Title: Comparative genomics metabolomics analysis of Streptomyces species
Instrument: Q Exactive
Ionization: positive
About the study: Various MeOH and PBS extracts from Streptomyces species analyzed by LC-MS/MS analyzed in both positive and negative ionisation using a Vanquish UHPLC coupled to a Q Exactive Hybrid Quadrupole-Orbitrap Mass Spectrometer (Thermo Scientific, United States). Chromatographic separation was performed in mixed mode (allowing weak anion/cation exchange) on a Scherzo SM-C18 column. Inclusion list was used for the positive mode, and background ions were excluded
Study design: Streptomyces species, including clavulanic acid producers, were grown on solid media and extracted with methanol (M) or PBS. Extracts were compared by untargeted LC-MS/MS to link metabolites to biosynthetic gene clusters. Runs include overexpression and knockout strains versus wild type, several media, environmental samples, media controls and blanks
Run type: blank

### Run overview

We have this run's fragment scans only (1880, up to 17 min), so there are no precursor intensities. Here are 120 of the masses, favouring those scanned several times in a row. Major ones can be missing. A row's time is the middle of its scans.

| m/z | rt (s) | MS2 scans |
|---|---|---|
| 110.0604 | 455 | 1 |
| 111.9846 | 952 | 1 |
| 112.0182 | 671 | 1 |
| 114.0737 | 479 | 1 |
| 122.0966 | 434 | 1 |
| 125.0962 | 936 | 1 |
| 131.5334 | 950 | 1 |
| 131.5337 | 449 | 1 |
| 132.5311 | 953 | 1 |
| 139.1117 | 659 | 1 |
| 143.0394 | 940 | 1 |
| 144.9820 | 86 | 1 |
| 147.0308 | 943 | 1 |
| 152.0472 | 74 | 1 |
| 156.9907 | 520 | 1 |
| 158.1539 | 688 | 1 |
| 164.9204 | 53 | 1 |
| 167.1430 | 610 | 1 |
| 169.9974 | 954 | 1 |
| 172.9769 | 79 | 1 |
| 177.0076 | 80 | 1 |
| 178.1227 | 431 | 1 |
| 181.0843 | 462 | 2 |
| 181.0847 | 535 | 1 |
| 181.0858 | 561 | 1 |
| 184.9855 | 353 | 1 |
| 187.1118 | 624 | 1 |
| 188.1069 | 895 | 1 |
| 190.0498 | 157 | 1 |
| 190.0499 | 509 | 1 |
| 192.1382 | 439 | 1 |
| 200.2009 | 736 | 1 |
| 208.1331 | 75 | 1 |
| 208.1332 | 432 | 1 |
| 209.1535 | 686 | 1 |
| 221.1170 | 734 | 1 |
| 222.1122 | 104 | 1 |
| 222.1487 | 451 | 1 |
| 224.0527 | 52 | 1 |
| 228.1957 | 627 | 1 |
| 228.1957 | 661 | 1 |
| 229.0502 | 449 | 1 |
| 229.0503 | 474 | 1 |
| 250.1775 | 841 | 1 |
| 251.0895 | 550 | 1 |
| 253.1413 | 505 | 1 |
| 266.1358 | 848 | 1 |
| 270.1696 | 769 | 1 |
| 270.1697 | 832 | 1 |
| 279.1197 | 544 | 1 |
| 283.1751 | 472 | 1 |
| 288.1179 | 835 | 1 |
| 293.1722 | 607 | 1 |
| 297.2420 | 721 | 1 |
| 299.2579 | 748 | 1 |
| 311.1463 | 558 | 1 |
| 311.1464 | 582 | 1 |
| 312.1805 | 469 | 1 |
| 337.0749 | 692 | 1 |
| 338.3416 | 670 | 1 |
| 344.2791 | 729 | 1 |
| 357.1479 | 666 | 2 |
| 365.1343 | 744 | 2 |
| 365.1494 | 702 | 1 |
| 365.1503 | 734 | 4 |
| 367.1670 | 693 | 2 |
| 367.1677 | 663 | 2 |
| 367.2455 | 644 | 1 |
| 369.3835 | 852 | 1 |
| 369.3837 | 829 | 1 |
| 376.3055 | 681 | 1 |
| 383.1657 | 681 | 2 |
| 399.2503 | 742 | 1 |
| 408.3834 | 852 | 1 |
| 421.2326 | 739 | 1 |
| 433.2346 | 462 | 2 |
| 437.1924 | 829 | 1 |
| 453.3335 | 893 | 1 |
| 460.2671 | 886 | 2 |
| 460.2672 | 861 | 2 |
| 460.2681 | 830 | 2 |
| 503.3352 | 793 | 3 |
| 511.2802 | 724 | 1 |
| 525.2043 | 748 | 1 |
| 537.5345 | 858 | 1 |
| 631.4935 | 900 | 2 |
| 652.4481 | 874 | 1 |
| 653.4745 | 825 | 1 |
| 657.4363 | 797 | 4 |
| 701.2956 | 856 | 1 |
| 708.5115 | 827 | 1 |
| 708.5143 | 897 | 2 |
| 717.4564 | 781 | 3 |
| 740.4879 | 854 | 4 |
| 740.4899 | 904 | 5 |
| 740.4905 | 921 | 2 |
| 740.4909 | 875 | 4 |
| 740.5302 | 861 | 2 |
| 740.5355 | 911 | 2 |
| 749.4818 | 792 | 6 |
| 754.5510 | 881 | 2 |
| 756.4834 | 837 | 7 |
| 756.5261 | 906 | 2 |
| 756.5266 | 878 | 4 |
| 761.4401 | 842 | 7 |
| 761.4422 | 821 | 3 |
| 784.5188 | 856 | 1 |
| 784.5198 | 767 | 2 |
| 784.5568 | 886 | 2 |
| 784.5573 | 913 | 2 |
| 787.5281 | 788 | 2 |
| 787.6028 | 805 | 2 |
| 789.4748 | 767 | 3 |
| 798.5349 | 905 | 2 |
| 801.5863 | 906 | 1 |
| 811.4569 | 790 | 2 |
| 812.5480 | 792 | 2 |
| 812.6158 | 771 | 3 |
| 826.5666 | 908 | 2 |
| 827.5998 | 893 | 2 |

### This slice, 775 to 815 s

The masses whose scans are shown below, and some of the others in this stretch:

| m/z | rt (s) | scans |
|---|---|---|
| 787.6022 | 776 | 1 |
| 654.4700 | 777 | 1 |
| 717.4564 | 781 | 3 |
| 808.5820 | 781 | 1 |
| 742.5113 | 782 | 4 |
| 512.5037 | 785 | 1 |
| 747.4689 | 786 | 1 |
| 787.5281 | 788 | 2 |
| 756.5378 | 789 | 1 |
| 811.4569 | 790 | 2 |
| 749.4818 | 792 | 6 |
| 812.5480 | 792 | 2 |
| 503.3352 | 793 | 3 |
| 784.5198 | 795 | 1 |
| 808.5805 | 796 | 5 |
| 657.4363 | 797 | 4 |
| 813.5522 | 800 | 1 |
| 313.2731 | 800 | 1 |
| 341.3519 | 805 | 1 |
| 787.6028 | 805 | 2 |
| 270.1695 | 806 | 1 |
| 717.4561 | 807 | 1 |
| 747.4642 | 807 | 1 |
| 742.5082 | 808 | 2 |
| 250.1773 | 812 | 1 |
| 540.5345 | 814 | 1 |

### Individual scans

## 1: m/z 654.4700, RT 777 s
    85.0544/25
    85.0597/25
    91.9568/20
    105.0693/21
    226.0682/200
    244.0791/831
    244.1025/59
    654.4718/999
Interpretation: Ion formula probably C38H65NNaO6+.
Fragment ions:
654.4718 = precursor
244.0791 = C8H15NNaO6+
226.0682 = C8H13NNaO5+

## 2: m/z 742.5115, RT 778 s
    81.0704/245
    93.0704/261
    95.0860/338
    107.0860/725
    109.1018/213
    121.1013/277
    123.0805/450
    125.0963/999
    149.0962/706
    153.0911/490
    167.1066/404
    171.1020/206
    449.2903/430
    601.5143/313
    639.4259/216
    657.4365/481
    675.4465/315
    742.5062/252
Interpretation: Tentatively Nigericin, COC1CC(CC2CCC(C)C(C(C)C(=O)O)O2)OC2(OC(C)(C3CCC(C)(C4OC(C5OC(O)(CO)C(C)CC5C)CC4C)O3)CC2C)C1C (C40H68O11, [M+NH4]+).
Possible structures for C40H68O11 [M+NH4]+ (probability):
Nigericin, COC1CC(CC2CCC(C)C(C(C)C(=O)O)O2)OC2(OC(C)(C3CCC(C)(C4OC(C5OC(O)(CO)C(C)CC5C)CC4C)O3)CC2C)C1C: 0.52
Abierixin, COC1CC(CC(O)CCC(C)C=C(C)C(=O)O)OC2(OC(C)(C3CCC(C)(C4OC(C5OC(O)(CO)C(C)CC5C)CC4C)O3)CC2C)C1C: 0.12
CC1CC(C)C(O)(CO)OC1C1CC(C)C(C2(C)CCC(C3(C)CC(C)C4(OC(CC5CCC(C)C(C(C)C(=O)O)O5)CC(CO)C4C)O3)O2)O1: 0.04
other: 0.32
Fragment ions:
742.5062 = precursor
675.4465 = C39H63O9+
657.4365 = C39H61O8+
639.4259 = C39H59O7+
449.2903 = C26H41O6+
171.1020 = C9H15O3+
167.1066 = C10H15O2+
153.0911 = C9H13O2+
149.0962 = C10H13O+
125.0963 = C8H13O+
123.0805 = C8H11O+
121.1013 = C9H13+
109.1018 = C8H13+
107.0860 = C8H11+
95.0860 = C7H11+
93.0704 = C7H9+
81.0704 = C6H9+

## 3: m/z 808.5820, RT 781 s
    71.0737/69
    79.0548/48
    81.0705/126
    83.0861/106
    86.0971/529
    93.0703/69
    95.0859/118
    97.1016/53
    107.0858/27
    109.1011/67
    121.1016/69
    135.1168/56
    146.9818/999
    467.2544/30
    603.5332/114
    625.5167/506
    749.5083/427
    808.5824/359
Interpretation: Likely formula C44H84NO8P ([M+Na]+, ion C44H84NNaO8P+). Likely class: Glycerophospholipids.
Fragment ions:
808.5824 = precursor
603.5332 = C37H72NaO4+
146.9818 = C2H5NaO4P+
135.1168 = C10H15+
121.1016 = C9H13+
109.1011 = C8H13+
97.1016 = C7H13+
95.0859 = C7H11+
93.0703 = C7H9+
86.0971 = C5H12N+
83.0861 = C6H11+
81.0705 = C6H9+
79.0548 = C6H7+

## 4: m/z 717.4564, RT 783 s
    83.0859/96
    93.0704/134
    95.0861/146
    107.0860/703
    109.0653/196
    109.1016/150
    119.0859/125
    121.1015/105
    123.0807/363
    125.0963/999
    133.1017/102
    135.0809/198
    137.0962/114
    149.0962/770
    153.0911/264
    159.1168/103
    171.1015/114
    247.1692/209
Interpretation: Ion formula C41H65O10+; adduct and structure open.
Fragment ions:
247.1692 = C16H23O2+
171.1015 = C9H15O3+
159.1168 = C12H15+
153.0911 = C9H13O2+
149.0962 = C10H13O+
137.0962 = C9H13O+
135.0809 = C9H11O+
133.1017 = C10H13+
125.0963 = C8H13O+
123.0807 = C8H11O+
121.1015 = C9H13+
119.0859 = C9H11+
109.1016 = C8H13+
109.0653 = C7H9O+
107.0860 = C8H11+
95.0861 = C7H11+
93.0704 = C7H9+
83.0859 = C6H11+

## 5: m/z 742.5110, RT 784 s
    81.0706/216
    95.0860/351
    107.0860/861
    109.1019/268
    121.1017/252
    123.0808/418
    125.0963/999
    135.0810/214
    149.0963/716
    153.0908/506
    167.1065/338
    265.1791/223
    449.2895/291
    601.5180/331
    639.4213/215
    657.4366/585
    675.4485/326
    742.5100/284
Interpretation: Tentatively Nigericin, COC1CC(CC2CCC(C)C(C(C)C(=O)O)O2)OC2(OC(C)(C3CCC(C)(C4OC(C5OC(O)(CO)C(C)CC5C)CC4C)O3)CC2C)C1C (C40H68O11, [M+NH4]+).
Possible structures for C40H68O11 [M+NH4]+ (probability):
Nigericin, COC1CC(CC2CCC(C)C(C(C)C(=O)O)O2)OC2(OC(C)(C3CCC(C)(C4OC(C5OC(O)(CO)C(C)CC5C)CC4C)O3)CC2C)C1C: 0.52
Abierixin, COC1CC(CC(O)CCC(C)C=C(C)C(=O)O)OC2(OC(C)(C3CCC(C)(C4OC(C5OC(O)(CO)C(C)CC5C)CC4C)O3)CC2C)C1C: 0.12
CC1CC(C)C(O)(CO)OC1C1CC(C)C(C2(C)CCC(C3(C)CC(C)C4(OC(CC5CCC(C)C(C(C)C(=O)O)O5)CC(CO)C4C)O3)O2)O1: 0.04
other: 0.32
Fragment ions:
742.5100 = precursor
675.4485 = C39H63O9+
657.4366 = C39H61O8+
449.2895 = C26H41O6+
167.1065 = C10H15O2+
153.0908 = C9H13O2+
149.0963 = C10H13O+
135.0810 = C9H11O+
125.0963 = C8H13O+
123.0808 = C8H11O+
121.1017 = C9H13+
109.1019 = C8H13+
107.0860 = C8H11+
95.0860 = C7H11+
81.0706 = C6H9+

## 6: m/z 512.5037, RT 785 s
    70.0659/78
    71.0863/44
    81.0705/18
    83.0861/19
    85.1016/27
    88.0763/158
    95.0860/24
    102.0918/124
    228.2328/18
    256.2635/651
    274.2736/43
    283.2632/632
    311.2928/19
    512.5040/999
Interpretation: Ion formula C32H66NO3+; adduct and structure open.
Fragment ions:
512.5040 = precursor
283.2632 = C18H35O2+
256.2635 = C16H34NO+
102.0918 = C5H12NO+
88.0763 = C4H10NO+
85.1016 = C6H13+
71.0863 = C5H11+
70.0659 = C4H8N+

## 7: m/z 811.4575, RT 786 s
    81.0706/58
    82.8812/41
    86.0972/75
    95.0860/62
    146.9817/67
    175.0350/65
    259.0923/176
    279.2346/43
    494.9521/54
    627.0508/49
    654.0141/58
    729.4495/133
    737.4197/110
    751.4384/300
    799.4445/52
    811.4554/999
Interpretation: Mass differences fit C2H4O2 to 751.4384. Fragments with one fitting formula: 95.0860 C7H11+, 86.0972 C5H12N+, 81.0706 C6H9+.

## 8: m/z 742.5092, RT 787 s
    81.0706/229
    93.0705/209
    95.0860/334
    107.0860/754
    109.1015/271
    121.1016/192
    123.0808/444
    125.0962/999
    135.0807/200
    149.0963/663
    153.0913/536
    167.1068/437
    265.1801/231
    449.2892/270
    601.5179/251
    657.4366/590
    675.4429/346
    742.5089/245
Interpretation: Tentatively Nigericin, COC1CC(CC2CCC(C)C(C(C)C(=O)O)O2)OC2(OC(C)(C3CCC(C)(C4OC(C5OC(O)(CO)C(C)CC5C)CC4C)O3)CC2C)C1C (C40H68O11, [M+NH4]+).
Possible structures for C40H68O11 [M+NH4]+ (probability):
Nigericin, COC1CC(CC2CCC(C)C(C(C)C(=O)O)O2)OC2(OC(C)(C3CCC(C)(C4OC(C5OC(O)(CO)C(C)CC5C)CC4C)O3)CC2C)C1C: 0.52
Abierixin, COC1CC(CC(O)CCC(C)C=C(C)C(=O)O)OC2(OC(C)(C3CCC(C)(C4OC(C5OC(O)(CO)C(C)CC5C)CC4C)O3)CC2C)C1C: 0.12
CC1CC(C)C(O)(CO)OC1C1CC(C)C(C2(C)CCC(C3(C)CC(C)C4(OC(CC5CCC(C)C(C(C)C(=O)O)O5)CC(CO)C4C)O3)O2)O1: 0.04
other: 0.32
Fragment ions:
742.5089 = precursor
657.4366 = C39H61O8+
265.1801 = C16H25O3+
167.1068 = C10H15O2+
153.0913 = C9H13O2+
149.0963 = C10H13O+
135.0807 = C9H11O+
125.0962 = C8H13O+
123.0808 = C8H11O+
121.1016 = C9H13+
109.1015 = C8H13+
107.0860 = C8H11+
95.0860 = C7H11+
93.0705 = C7H9+
81.0706 = C6H9+

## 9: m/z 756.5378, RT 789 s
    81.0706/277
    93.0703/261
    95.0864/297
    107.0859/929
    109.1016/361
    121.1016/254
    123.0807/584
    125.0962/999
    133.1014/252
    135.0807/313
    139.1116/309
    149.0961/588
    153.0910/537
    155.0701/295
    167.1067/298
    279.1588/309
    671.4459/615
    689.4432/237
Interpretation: Fragments with one fitting formula: 149.0961 C10H13O+, 139.1116 C9H15O+, 135.0807 C9H11O+, 133.1014 C10H13+, 125.0962 C8H13O+, 123.0807 C8H11O+, 121.1016 C9H13+, 109.1016 C8H13+, 107.0859 C8H11+, 93.0703 C7H9+, 81.0706 C6H9+.

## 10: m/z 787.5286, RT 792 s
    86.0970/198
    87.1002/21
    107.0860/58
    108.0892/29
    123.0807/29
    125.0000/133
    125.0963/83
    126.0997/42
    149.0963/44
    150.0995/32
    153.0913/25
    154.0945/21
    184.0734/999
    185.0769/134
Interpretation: Fragments with one fitting formula: 125.0963 C8H13O+, 107.0860 C8H11+, 86.0970 C5H12N+.

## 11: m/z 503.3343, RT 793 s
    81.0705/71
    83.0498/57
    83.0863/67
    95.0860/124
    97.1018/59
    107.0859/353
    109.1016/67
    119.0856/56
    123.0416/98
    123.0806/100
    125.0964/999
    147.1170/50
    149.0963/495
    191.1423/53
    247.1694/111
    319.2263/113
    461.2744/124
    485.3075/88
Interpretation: Fragments with one fitting formula: 149.0963 C10H13O+, 125.0964 C8H13O+, 123.0806 C8H11O+, 119.0856 C9H11+, 109.1016 C8H13+, 107.0859 C8H11+, 97.1018 C7H13+, 95.0860 C7H11+, 83.0498 C5H7O+, 81.0705 C6H9+. Tentative formulas, best first: C28H48NaO6+, score 0.10.

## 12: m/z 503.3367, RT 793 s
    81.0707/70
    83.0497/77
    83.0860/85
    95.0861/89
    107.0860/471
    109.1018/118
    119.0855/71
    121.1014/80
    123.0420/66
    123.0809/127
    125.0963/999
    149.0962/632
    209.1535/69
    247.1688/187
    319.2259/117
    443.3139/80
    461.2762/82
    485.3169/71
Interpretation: Ion formula probably C30H47O6+. A better scan would help confirm this.
Fragment ions:
209.1535 = C13H21O2+
149.0962 = C10H13O+
125.0963 = C8H13O+
123.0809 = C8H11O+
121.1014 = C9H13+
119.0855 = C9H11+
109.1018 = C8H13+
107.0860 = C8H11+
95.0861 = C7H11+
83.0860 = C6H11+
83.0497 = C5H7O+
81.0707 = C6H9+

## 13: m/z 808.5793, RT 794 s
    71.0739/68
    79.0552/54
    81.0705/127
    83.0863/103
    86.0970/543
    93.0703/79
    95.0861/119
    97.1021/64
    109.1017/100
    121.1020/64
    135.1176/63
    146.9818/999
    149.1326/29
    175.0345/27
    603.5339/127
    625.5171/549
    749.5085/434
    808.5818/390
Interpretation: Likely formula C44H84NO8P ([M+Na]+, ion C44H84NNaO8P+). Likely class: Glycerophospholipids.
Fragment ions:
808.5818 = precursor
749.5085 = C41H75NaO8P+
603.5339 = C37H72NaO4+
146.9818 = C2H5NaO4P+
135.1176 = C10H15+
121.1020 = C9H13+
109.1017 = C8H13+
97.1021 = C7H13+
95.0861 = C7H11+
93.0703 = C7H9+
86.0970 = C5H12N+
83.0863 = C6H11+
81.0705 = C6H9+
79.0552 = C6H7+

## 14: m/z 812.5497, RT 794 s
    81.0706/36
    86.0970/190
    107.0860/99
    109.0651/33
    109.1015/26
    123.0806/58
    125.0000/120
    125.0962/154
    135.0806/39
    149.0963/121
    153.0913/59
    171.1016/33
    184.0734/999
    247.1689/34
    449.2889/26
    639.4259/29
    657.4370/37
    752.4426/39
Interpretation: Fragments with one fitting formula: 149.0963 C10H13O+, 125.0962 C8H13O+, 123.0806 C8H11O+, 107.0860 C8H11+, 86.0970 C5H12N+.

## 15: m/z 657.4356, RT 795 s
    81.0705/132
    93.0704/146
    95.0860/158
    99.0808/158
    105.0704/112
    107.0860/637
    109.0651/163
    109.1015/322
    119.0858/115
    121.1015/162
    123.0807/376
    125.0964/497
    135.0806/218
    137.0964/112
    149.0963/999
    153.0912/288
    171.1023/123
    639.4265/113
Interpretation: Ion formula probably C39H61O8+.
Fragment ions:
639.4265 = C39H59O7+
171.1023 = C9H15O3+
153.0912 = C9H13O2+
149.0963 = C10H13O+
137.0964 = C9H13O+
135.0806 = C9H11O+
125.0964 = C8H13O+
123.0807 = C8H11O+
121.1015 = C9H13+
119.0858 = C9H11+
109.1015 = C8H13+
109.0651 = C7H9O+
107.0860 = C8H11+
105.0704 = C8H9+
99.0808 = C6H11O+
95.0860 = C7H11+
93.0704 = C7H9+
81.0705 = C6H9+

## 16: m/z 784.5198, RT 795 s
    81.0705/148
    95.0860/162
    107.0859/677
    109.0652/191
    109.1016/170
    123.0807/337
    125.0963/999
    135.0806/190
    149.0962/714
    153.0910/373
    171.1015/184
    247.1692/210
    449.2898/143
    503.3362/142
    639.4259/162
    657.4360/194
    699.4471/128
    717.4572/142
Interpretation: [M+NH4]+ of C42H70O12; a weak lead is COC1CC(CC2CCC(C)C(C(C)C(=O)O)O2)OC2(OC(C)(C3CCC(C)(C4OC(C5OC(O)(COC(C)=O)C(C)CC5C)CC4C)O3)CC2C)C1C or something close to it.
Possible structures for C42H70O12 [M+NH4]+ (probability):
COC1CC(CC2CCC(C)C(C(C)C(=O)O)O2)OC2(OC(C)(C3CCC(C)(C4OC(C5OC(O)(COC(C)=O)C(C)CC5C)CC4C)O3)CC2C)C1C: 0.39
other: 0.61
Fragment ions:
717.4572 = C41H65O10+
699.4471 = C41H63O9+
657.4360 = C39H61O8+
639.4259 = C39H59O7+
503.3362 = C30H47O6+
449.2898 = C26H41O6+
247.1692 = C16H23O2+
171.1015 = C9H15O3+
153.0910 = C9H13O2+
149.0962 = C10H13O+
135.0806 = C9H11O+
125.0963 = C8H13O+
123.0807 = C8H11O+
109.1016 = C8H13+
109.0652 = C7H9O+
107.0859 = C8H11+
95.0860 = C7H11+
81.0705 = C6H9+

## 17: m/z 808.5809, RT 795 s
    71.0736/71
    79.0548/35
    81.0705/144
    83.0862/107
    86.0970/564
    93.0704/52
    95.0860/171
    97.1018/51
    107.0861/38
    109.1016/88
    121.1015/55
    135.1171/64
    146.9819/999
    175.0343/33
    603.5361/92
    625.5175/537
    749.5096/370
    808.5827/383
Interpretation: Likely formula C44H84NO8P ([M+Na]+, ion C44H84NNaO8P+). Likely class: Glycerophospholipids.
Fragment ions:
808.5827 = precursor
749.5096 = C41H75NaO8P+
603.5361 = C39H71O4+
146.9819 = C2H5NaO4P+
135.1171 = C10H15+
121.1015 = C9H13+
109.1016 = C8H13+
97.1018 = C7H13+
95.0860 = C7H11+
93.0704 = C7H9+
86.0970 = C5H12N+
83.0862 = C6H11+
81.0705 = C6H9+

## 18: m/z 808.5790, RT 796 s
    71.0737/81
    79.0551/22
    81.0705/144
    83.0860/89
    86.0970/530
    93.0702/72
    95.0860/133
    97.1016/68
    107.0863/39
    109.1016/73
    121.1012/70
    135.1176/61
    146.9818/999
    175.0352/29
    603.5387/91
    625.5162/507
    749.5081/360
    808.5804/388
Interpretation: Likely formula C44H84NO8P ([M+Na]+, ion C44H84NNaO8P+). Likely class: Glycerophospholipids.
Fragment ions:
808.5804 = precursor
146.9818 = C2H5NaO4P+
135.1176 = C10H15+
121.1012 = C9H13+
109.1016 = C8H13+
97.1016 = C7H13+
95.0860 = C7H11+
93.0702 = C7H9+
86.0970 = C5H12N+
83.0860 = C6H11+
81.0705 = C6H9+

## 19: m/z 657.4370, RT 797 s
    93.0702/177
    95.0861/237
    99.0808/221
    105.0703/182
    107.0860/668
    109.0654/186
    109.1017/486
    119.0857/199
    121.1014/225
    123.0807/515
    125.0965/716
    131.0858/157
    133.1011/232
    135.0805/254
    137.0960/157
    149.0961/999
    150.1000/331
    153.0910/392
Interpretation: [M+H]+ of C39H60O8; a weak lead is C=CC=CCCC1OC2CCC3(C)OC4C(O)CC5(C)OC(CCC=C(C)C(C)=CC=O)C(C)CC5OC4CC3OC2CCC1(C)O or something close to it.
Possible structures for C39H60O8 [M+H]+ (probability):
C=CC=CCCC1OC2CCC3(C)OC4C(O)CC5(C)OC(CCC=C(C)C(C)=CC=O)C(C)CC5OC4CC3OC2CCC1(C)O: 0.17
C=CC=CCCC1CC(C)(O)CC2OC3CC4OC5CC(C)C(CCC=C(C)C(C)=CC=O)OC5(C)CC(O)C4OC3(C)CCC2O1: 0.10
other: 0.73
Fragment ions:
153.0910 = C9H13O2+
149.0961 = C10H13O+
137.0960 = C9H13O+
135.0805 = C9H11O+
133.1011 = C10H13+
131.0858 = C10H11+
125.0965 = C8H13O+
123.0807 = C8H11O+
121.1014 = C9H13+
119.0857 = C9H11+
109.1017 = C8H13+
109.0654 = C7H9O+
107.0860 = C8H11+
105.0703 = C8H9+
99.0808 = C6H11O+
95.0861 = C7H11+
93.0702 = C7H9+

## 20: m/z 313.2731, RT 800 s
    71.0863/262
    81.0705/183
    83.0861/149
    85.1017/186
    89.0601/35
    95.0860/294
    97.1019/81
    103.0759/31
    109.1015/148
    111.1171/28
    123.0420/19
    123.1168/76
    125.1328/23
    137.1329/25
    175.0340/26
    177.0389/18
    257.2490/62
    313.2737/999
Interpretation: Ion formula C19H37O3+; adduct and structure open. Likely class: Glycerolipids.
Fragment ions:
313.2737 = precursor
257.2490 = C16H33O2+
137.1329 = C10H17+
125.1328 = C9H17+
123.1168 = C9H15+
111.1171 = C8H15+
109.1015 = C8H13+
103.0759 = C5H11O2+
97.1019 = C7H13+
95.0860 = C7H11+
85.1017 = C6H13+
83.0861 = C6H11+
81.0705 = C6H9+
71.0863 = C5H11+

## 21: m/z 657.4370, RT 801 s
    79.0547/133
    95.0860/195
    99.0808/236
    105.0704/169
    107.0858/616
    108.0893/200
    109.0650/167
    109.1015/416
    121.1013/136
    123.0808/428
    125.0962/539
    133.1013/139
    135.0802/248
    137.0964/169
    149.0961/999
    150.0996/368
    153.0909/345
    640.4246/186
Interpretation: [M+H]+ of C39H60O8; a weak lead is C=CC=CCCC1OC2CCC3(C)OC4C(O)CC5(C)OC(CCC=C(C)C(C)=CC=O)C(C)CC5OC4CC3OC2CCC1(C)O or something close to it.
Possible structures for C39H60O8 [M+H]+ (probability):
C=CC=CCCC1OC2CCC3(C)OC4C(O)CC5(C)OC(CCC=C(C)C(C)=CC=O)C(C)CC5OC4CC3OC2CCC1(C)O: 0.17
C=CC=CCCC1CC(C)(O)CC2OC3CC4OC5CC(C)C(CCC=C(C)C(C)=CC=O)OC5(C)CC(O)C4OC3(C)CCC2O1: 0.10
other: 0.73
Fragment ions:
153.0909 = C9H13O2+
149.0961 = C10H13O+
137.0964 = C9H13O+
135.0802 = C9H11O+
133.1013 = C10H13+
125.0962 = C8H13O+
123.0808 = C8H11O+
121.1013 = C9H13+
109.1015 = C8H13+
109.0650 = C7H9O+
107.0858 = C8H11+
105.0704 = C8H9+
99.0808 = C6H11O+
95.0860 = C7H11+
79.0547 = C6H7+

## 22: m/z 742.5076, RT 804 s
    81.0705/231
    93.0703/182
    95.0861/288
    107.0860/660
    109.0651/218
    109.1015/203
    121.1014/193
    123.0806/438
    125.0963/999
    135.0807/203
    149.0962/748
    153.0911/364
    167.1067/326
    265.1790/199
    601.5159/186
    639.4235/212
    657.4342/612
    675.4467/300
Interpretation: Tentatively Nigericin, COC1CC(CC2CCC(C)C(C(C)C(=O)O)O2)OC2(OC(C)(C3CCC(C)(C4OC(C5OC(O)(CO)C(C)CC5C)CC4C)O3)CC2C)C1C (C40H68O11, [M+NH4]+).
Possible structures for C40H68O11 [M+NH4]+ (probability):
Nigericin, COC1CC(CC2CCC(C)C(C(C)C(=O)O)O2)OC2(OC(C)(C3CCC(C)(C4OC(C5OC(O)(CO)C(C)CC5C)CC4C)O3)CC2C)C1C: 0.53
Abierixin, COC1CC(CC(O)CCC(C)C=C(C)C(=O)O)OC2(OC(C)(C3CCC(C)(C4OC(C5OC(O)(CO)C(C)CC5C)CC4C)O3)CC2C)C1C: 0.12
CC1CC(C)C(O)(CO)OC1C1CC(C)C(C2(C)CCC(C3(C)CC(C)C4(OC(CC5CCC(C)C(C(C)C(=O)O)O5)CC(CO)C4C)O3)O2)O1: 0.04
other: 0.31
Fragment ions:
675.4467 = C39H63O9+
167.1067 = C10H15O2+
153.0911 = C9H13O2+
149.0962 = C10H13O+
135.0807 = C9H11O+
125.0963 = C8H13O+
123.0806 = C8H11O+
121.1014 = C9H13+
109.1015 = C8H13+
109.0651 = C7H9O+
107.0860 = C8H11+
95.0861 = C7H11+
93.0703 = C7H9+
81.0705 = C6H9+

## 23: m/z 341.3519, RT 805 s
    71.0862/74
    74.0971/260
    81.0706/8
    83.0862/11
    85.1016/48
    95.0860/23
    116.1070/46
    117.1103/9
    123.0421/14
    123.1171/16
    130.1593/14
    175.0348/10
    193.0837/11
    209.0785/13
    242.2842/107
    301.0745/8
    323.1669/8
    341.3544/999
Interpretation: Likely formula C21H44N2O ([M+H]+, ion C21H45N2O+).
Fragment ions:
341.3544 = precursor
242.2842 = C16H36N+
130.1593 = C8H20N+
123.1171 = C9H15+
116.1070 = C6H14NO+
95.0860 = C7H11+
85.1016 = C6H13+
83.0862 = C6H11+
74.0971 = C4H12N+
71.0862 = C5H11+

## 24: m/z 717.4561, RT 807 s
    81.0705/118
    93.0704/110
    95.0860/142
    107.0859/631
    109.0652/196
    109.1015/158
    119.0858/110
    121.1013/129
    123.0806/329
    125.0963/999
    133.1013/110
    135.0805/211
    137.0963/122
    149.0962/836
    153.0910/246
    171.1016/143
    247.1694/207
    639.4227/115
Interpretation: Ion formula C41H65O10+; adduct and structure open.
Fragment ions:
247.1694 = C16H23O2+
171.1016 = C9H15O3+
153.0910 = C9H13O2+
149.0962 = C10H13O+
137.0963 = C9H13O+
135.0805 = C9H11O+
133.1013 = C10H13+
125.0963 = C8H13O+
123.0806 = C8H11O+
121.1013 = C9H13+
119.0858 = C9H11+
109.1015 = C8H13+
109.0652 = C7H9O+
107.0859 = C8H11+
95.0860 = C7H11+
93.0704 = C7H9+
81.0705 = C6H9+

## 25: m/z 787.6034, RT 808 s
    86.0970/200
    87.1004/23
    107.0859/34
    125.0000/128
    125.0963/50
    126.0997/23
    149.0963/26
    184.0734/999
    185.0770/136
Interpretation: Ion formula probably C44H85NO8P+. Likely class: Glycerophospholipids. What was isolated is the M+1 isotope of that ion.

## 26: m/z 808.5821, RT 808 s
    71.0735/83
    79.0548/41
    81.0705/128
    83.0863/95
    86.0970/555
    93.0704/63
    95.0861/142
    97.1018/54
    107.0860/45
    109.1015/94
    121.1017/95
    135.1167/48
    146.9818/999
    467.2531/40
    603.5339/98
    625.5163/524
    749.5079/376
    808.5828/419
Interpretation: Likely formula C44H84NO8P ([M+Na]+, ion C44H84NNaO8P+). Likely class: Glycerophospholipids.
Fragment ions:
808.5828 = precursor
603.5339 = C37H72NaO4+
146.9818 = C2H5NaO4P+
135.1167 = C10H15+
121.1017 = C9H13+
109.1015 = C8H13+
107.0860 = C8H11+
97.1018 = C7H13+
95.0861 = C7H11+
93.0704 = C7H9+
86.0970 = C5H12N+
83.0863 = C6H11+
81.0705 = C6H9+
79.0548 = C6H7+

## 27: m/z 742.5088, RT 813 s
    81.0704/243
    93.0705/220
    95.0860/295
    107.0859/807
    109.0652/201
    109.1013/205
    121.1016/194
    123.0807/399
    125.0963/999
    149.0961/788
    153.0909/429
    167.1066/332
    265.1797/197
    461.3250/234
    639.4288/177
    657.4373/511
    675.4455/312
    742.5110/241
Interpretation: Tentatively Nigericin, COC1CC(CC2CCC(C)C(C(C)C(=O)O)O2)OC2(OC(C)(C3CCC(C)(C4OC(C5OC(O)(CO)C(C)CC5C)CC4C)O3)CC2C)C1C (C40H68O11, [M+NH4]+).
Possible structures for C40H68O11 [M+NH4]+ (probability):
Nigericin, COC1CC(CC2CCC(C)C(C(C)C(=O)O)O2)OC2(OC(C)(C3CCC(C)(C4OC(C5OC(O)(CO)C(C)CC5C)CC4C)O3)CC2C)C1C: 0.53
Abierixin, COC1CC(CC(O)CCC(C)C=C(C)C(=O)O)OC2(OC(C)(C3CCC(C)(C4OC(C5OC(O)(CO)C(C)CC5C)CC4C)O3)CC2C)C1C: 0.12
CC1CC(C)C(O)(CO)OC1C1CC(C)C(C2(C)CCC(C3(C)CC(C)C4(OC(CC5CCC(C)C(C(C)C(=O)O)O5)CC(CO)C4C)O3)O2)O1: 0.04
other: 0.31
Fragment ions:
742.5110 = precursor
657.4373 = C39H61O8+
639.4288 = C39H59O7+
265.1797 = C16H25O3+
167.1066 = C10H15O2+
153.0909 = C9H13O2+
149.0961 = C10H13O+
125.0963 = C8H13O+
123.0807 = C8H11O+
121.1016 = C9H13+
109.1013 = C8H13+
109.0652 = C7H9O+
107.0859 = C8H11+
95.0860 = C7H11+
93.0705 = C7H9+
81.0704 = C6H9+

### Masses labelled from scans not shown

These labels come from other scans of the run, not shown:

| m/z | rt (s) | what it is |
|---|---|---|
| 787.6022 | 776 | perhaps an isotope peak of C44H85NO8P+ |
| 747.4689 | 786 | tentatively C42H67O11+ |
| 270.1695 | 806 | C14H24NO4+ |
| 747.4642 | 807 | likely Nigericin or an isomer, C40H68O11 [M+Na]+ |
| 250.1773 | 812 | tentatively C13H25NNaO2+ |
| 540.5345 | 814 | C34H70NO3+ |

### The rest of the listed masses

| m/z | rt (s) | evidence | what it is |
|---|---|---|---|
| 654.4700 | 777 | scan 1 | tentatively C38H65NNaO6+ |
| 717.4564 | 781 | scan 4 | C41H65O10+ |
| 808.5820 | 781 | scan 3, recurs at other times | probably C44H84NO8P [M+Na]+ (perhaps background, or a peak's tail) |
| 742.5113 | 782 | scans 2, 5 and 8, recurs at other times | tentatively Nigericin, C40H68O11 [M+NH4]+ (perhaps background, or a peak's tail) |
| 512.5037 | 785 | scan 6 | C32H66NO3+ |
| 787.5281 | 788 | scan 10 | no label |
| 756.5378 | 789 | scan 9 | no label |
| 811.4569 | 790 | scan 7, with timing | probably [M+2Na-H]+ of the molecule that gives 784.5198 (C42H70O12) |
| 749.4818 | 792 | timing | probably [M+H-H2O]+ of the molecule that gives 784.5198 (C42H70O12) |
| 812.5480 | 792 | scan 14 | no label |
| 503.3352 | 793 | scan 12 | tentatively C30H47O6+ |
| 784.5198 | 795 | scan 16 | tentatively COC1CC(CC2CCC(C)C(C(C)C(=O)O)O2)OC2(OC(C)(C3CCC(C)(C4OC(C5OC(O)(COC(C)=O)C(C)CC5C)CC4C)O3)CC2C)C1C or an isomer, C42H70O12 [M+NH4]+ |
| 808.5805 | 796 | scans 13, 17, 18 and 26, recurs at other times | probably C44H84NO8P [M+Na]+ (perhaps background, or a peak's tail) |
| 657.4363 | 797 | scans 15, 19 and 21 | tentatively C=CC=CCCC1OC2CCC3(C)OC4C(O)CC5(C)OC(CCC=C(C)C(C)=CC=O)C(C)CC5OC4CC3OC2CCC1(C)O or an isomer, C39H60O8 [M+H]+ |
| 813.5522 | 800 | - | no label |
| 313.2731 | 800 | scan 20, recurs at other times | C19H37O3+ (perhaps background, or a peak's tail) |
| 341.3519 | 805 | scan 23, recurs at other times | probably C21H44N2O [M+H]+ (perhaps background, or a peak's tail) |
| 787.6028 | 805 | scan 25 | perhaps an isotope peak of C44H85NO8P+ |
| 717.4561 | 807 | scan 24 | C41H65O10+ |
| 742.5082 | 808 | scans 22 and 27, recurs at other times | tentatively Nigericin, C40H68O11 [M+NH4]+ (perhaps background, or a peak's tail) |

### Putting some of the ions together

- At 795 s, 3 masses probably come from one molecule, tentatively COC1CC(CC2CCC(C)C(C(C)C(=O)O)O2)OC2(OC(C)(C3CCC(C)(C4OC(C5OC(O)(COC(C)=O)C(C)CC5C)CC4C)O3)CC2C)C1C or an isomer (C42H70O12): 784.5198 [M+NH4]+, 749.4818 [M+H-H2O]+ and 811.4569 [M+2Na-H]+.